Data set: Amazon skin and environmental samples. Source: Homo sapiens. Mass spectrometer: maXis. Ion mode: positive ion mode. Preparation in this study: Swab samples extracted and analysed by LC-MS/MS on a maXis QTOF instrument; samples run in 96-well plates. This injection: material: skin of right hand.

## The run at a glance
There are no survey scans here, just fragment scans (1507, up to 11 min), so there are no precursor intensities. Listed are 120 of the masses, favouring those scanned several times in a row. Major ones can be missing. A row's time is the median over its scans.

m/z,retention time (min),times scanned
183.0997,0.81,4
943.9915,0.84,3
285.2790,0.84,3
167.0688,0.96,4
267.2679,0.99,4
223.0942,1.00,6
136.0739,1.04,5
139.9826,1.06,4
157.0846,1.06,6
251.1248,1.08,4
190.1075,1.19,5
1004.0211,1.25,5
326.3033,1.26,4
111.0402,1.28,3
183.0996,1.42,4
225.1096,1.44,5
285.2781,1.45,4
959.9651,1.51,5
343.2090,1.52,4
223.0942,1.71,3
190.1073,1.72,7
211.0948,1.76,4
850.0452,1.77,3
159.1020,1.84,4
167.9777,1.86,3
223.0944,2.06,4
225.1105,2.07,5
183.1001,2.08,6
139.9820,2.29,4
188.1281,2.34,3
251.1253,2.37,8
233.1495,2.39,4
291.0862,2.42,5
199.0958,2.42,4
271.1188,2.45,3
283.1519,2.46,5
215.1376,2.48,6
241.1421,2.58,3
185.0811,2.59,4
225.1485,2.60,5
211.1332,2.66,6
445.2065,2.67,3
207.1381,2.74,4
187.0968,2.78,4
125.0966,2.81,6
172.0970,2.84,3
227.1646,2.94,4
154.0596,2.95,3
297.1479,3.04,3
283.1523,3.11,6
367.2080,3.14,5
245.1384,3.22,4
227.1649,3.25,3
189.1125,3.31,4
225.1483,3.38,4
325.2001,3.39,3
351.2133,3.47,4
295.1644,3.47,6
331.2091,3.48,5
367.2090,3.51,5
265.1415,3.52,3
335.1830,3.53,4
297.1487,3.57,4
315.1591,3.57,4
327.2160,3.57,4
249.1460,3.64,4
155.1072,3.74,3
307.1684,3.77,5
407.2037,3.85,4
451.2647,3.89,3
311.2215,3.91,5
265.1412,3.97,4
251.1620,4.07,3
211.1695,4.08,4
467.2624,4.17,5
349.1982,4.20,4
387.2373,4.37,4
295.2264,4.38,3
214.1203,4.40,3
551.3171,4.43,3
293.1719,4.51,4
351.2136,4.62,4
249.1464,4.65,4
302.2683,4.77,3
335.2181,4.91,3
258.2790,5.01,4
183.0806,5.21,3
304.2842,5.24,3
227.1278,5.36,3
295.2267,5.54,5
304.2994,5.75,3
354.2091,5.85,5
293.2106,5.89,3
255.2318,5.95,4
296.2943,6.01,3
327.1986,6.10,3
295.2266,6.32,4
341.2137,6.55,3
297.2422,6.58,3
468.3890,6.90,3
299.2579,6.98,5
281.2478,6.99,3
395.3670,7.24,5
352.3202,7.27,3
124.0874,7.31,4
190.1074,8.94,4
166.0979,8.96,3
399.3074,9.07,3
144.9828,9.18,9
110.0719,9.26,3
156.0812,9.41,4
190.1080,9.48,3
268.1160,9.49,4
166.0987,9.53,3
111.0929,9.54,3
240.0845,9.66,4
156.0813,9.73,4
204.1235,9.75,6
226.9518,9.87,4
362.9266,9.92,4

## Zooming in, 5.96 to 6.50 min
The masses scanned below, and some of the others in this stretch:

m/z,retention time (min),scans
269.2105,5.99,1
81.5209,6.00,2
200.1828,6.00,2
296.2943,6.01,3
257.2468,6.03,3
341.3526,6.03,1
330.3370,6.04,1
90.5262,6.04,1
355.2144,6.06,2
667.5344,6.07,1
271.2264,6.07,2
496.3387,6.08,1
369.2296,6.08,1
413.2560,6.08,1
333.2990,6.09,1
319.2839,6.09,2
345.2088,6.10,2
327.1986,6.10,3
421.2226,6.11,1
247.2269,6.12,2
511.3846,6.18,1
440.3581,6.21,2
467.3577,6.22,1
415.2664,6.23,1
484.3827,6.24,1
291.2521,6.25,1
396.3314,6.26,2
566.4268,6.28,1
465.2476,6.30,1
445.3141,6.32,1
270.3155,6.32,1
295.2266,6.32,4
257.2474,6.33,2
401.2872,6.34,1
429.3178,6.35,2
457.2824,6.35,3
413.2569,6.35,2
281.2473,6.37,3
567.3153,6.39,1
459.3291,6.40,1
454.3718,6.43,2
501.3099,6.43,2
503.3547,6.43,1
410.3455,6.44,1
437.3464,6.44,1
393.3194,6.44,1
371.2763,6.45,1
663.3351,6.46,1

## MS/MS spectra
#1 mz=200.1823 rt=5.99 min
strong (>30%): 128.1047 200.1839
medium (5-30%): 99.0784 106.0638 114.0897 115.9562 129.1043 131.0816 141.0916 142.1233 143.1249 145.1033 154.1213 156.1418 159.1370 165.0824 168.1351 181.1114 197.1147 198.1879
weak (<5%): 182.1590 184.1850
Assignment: No confident formula. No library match.

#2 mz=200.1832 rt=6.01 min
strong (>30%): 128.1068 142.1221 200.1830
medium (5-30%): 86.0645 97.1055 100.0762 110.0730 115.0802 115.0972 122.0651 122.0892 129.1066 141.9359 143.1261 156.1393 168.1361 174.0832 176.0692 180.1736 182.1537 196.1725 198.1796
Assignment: No confident formula. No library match.

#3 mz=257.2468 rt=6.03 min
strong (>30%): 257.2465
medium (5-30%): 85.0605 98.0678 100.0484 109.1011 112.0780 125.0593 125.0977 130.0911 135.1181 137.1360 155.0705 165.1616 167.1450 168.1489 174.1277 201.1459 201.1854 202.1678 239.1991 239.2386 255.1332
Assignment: Ion formula C16H33O2+; adduct and structure open. This scan alone may not settle the call. Much of the strong signal is not assigned to this ion.

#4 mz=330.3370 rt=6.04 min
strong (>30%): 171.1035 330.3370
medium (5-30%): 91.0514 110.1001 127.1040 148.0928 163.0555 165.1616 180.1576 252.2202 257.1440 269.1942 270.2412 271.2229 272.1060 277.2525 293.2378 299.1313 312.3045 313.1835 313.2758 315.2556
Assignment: Best ion formula, uncertain: C20H44NO2+. Much of the strong signal is not assigned to this ion.

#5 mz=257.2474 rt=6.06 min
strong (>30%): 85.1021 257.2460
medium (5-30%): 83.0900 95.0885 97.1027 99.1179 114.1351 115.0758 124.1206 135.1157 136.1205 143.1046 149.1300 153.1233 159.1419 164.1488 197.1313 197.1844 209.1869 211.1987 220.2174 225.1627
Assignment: Ion formula C16H33O2+; adduct and structure open. Much of the strong signal is not assigned to this ion.

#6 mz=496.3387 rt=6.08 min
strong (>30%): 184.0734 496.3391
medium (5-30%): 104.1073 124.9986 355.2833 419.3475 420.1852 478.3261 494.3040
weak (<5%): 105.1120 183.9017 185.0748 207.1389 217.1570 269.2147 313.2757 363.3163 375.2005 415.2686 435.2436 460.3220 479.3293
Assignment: Lipid: LPC 16:0 (C24H50NO7P, [M+H]+).
Peaks:
- 104.1073: C5H14NO+
- 184.0734: C5H15NO4P+
- 207.1389: C13H19O2+
- 355.2833: C21H39O4+
- 478.3261: C24H49NO6P+ (H2O lost)
- 496.3391: C24H51NO7P+ (precursor)

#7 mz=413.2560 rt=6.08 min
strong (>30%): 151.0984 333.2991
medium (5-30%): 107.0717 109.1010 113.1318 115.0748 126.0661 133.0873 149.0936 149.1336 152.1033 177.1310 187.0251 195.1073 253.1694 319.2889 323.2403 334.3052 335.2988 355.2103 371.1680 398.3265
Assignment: Neutral losses: SO3 to 333.2991. By mass alone: 113.1318 C8H17+, 109.1010 C8H13+. No confident formula. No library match.

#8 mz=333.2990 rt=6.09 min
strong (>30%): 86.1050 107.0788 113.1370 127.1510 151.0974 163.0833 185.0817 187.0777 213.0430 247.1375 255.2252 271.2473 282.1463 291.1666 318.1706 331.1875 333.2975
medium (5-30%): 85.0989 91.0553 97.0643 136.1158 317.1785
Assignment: Best ion formula, uncertain: C19H41O4+. This scan alone may not settle the call. Much of the strong signal is not assigned to this ion.

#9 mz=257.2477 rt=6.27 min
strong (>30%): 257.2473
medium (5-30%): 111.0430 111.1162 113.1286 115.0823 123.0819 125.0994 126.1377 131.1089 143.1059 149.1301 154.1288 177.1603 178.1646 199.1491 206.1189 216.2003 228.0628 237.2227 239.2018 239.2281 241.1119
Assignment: Best ion formula, uncertain: C16H33O2+. Much of the strong signal is not assigned to this ion.

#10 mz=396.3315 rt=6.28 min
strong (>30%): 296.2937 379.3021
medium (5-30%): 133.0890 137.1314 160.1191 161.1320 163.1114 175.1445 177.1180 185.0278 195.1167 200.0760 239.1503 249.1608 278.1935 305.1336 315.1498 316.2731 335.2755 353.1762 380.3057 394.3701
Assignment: Ion formula C20H46NO6+; adduct and structure open. This scan alone may not settle the call. Much of the strong signal is not assigned to this ion.

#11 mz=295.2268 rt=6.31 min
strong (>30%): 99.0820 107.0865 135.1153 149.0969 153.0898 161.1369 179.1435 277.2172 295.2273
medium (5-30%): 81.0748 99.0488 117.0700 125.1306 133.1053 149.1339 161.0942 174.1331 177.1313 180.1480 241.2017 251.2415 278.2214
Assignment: Ion formula C18H31O3+; adduct and structure open.

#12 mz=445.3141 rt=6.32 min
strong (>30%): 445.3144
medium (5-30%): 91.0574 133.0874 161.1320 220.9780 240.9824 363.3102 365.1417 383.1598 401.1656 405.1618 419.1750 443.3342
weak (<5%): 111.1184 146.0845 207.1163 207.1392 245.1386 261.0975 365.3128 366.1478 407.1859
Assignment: Best ion formula, uncertain: C22H46NaO7+. This ion alone may not settle the call.

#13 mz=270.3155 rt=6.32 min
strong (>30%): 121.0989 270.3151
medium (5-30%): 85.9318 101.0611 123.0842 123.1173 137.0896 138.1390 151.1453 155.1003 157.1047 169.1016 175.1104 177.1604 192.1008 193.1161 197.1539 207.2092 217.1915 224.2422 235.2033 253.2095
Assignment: Best ion formula, uncertain: C18H40N+. Much of the strong signal is not assigned to this ion.

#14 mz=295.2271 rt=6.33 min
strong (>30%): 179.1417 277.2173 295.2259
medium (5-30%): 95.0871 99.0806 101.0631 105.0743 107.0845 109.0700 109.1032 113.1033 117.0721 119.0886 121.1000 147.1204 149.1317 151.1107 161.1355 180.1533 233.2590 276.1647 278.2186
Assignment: Ion formula C18H31O3+; adduct and structure open.

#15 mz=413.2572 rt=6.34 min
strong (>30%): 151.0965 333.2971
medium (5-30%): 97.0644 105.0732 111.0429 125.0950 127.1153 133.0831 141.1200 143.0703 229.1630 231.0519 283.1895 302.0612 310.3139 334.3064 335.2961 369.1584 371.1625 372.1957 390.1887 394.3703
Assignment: [M+H]+ of C19H40O7S; a weak lead is 2-[2-(2-tridecoxyethoxy)ethoxy]ethyl hydrogen sulfate, CCCCCCCCCCCCCOCCOCCOCCOS(=O)(=O)O or something close to it.

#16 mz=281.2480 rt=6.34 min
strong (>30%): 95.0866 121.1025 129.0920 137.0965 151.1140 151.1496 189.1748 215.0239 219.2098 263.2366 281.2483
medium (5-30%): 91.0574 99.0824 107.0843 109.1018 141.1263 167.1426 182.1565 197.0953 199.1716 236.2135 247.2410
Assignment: Ion formula C18H33O2+; adduct and structure open.

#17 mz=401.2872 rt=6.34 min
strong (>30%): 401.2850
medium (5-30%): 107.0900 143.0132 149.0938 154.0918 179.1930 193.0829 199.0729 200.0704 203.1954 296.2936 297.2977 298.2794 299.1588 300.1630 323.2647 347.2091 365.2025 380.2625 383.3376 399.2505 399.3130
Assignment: Best ion formula, uncertain: C20H42NaO6+. This ion alone may not settle the call.

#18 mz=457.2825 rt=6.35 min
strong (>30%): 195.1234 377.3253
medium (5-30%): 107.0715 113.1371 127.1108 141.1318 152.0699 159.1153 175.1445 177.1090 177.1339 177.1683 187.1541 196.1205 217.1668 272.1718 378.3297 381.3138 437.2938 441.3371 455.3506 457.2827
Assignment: Neutral losses: SO3 to 377.3253. No confident formula. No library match.

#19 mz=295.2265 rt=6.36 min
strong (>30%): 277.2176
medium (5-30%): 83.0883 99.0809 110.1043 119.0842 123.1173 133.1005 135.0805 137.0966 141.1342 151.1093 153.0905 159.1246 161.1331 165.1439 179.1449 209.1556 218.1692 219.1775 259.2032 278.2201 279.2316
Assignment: Ion formula C18H31O3+; adduct and structure open.
Peaks:
- 99.0809: C6H11O+
- 123.1173: C9H15+
- 133.1005: C10H13+
- 135.0805: C9H11O+
- 137.0966: C9H13O+
- 153.0905: C9H13O2+
- 161.1331: C12H17+
- 277.2176: C18H29O2+ (H2O lost)

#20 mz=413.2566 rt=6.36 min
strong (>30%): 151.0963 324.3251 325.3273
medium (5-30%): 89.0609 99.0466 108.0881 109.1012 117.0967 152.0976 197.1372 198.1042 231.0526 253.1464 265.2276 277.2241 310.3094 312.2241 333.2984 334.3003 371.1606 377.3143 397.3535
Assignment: Neutral losses: SO3 to 333.2984. By mass alone: 109.1012 C8H13+. No confident formula. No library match.

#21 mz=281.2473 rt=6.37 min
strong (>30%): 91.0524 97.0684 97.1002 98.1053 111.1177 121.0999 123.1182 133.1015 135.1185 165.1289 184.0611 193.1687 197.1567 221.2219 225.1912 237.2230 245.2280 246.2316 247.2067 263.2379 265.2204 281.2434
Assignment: By mass alone: 111.1177 C8H15+, 97.1002 C7H13+. No confident formula. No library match.

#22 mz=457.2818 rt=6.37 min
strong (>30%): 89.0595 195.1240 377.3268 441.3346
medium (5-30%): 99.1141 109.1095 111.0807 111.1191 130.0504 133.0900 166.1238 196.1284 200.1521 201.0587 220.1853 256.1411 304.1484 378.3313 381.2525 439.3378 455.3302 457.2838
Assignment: By mass alone: 130.0504 C5H8NO3+, 89.0595 C4H9O2+. No confident formula. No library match.

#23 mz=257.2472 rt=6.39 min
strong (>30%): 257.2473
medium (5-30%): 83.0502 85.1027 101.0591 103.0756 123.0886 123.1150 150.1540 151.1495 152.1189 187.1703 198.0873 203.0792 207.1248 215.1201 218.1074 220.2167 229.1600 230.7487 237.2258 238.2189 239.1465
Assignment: Best ion formula, uncertain: C16H33O2+. Much of the strong signal is not assigned to this ion.

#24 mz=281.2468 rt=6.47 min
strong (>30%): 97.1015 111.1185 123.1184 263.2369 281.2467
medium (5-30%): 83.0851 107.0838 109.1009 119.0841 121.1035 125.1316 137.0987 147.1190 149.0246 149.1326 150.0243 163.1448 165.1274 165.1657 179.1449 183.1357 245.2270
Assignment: Ion formula C18H33O2+; adduct and structure open.

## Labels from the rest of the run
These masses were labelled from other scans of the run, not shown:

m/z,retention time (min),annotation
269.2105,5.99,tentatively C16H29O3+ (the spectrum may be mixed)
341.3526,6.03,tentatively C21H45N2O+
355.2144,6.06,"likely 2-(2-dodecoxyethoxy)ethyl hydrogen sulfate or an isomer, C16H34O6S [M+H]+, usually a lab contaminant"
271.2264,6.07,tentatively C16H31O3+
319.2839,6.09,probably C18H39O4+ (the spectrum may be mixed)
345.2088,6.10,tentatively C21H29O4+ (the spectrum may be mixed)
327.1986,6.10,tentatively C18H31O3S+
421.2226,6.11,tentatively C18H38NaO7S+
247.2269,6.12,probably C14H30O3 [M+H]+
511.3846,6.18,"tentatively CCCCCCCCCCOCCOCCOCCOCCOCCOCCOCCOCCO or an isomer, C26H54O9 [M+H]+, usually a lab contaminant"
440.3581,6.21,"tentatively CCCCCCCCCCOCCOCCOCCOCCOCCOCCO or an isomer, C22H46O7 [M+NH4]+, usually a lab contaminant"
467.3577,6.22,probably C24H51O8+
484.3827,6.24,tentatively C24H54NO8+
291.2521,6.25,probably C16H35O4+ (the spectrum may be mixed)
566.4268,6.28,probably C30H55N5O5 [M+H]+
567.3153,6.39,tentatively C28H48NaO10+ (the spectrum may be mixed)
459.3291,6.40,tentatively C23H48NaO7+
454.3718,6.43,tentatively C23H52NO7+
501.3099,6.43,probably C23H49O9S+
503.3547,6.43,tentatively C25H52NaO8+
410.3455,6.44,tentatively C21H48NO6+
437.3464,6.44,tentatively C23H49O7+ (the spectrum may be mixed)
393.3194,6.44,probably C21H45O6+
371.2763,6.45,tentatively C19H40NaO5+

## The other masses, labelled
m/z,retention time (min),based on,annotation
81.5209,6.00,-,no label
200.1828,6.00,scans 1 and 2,no label
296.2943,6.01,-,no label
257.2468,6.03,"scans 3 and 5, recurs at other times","probably C16H33O2+ (the spectrum may be mixed) (perhaps background, or a peak's tail)"
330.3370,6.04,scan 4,tentatively C20H44NO2+ (the spectrum may be mixed)
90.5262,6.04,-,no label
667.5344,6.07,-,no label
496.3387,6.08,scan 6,"LPC 16:0, C24H50NO7P [M+H]+"
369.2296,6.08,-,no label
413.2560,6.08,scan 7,no label
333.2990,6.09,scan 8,tentatively C19H41O4+ (the spectrum may be mixed)
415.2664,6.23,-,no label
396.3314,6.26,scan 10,probably C20H46NO6+ (the spectrum may be mixed)
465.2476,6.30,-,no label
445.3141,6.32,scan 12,tentatively C22H46NaO7+
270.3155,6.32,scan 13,tentatively C18H40N+ (the spectrum may be mixed)
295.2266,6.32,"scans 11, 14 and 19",probably C18H31O3+
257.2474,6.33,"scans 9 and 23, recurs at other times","tentatively C16H33O2+ (the spectrum may be mixed) (perhaps background, or a peak's tail)"
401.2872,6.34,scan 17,tentatively C20H42NaO6+
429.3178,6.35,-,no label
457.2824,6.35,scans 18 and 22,no label
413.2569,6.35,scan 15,"tentatively 2-[2-(2-tridecoxyethoxy)ethoxy]ethyl hydrogen sulfate or an isomer, C19H40O7S [M+H]+, usually a lab contaminant"
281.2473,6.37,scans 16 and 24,probably C18H33O2+
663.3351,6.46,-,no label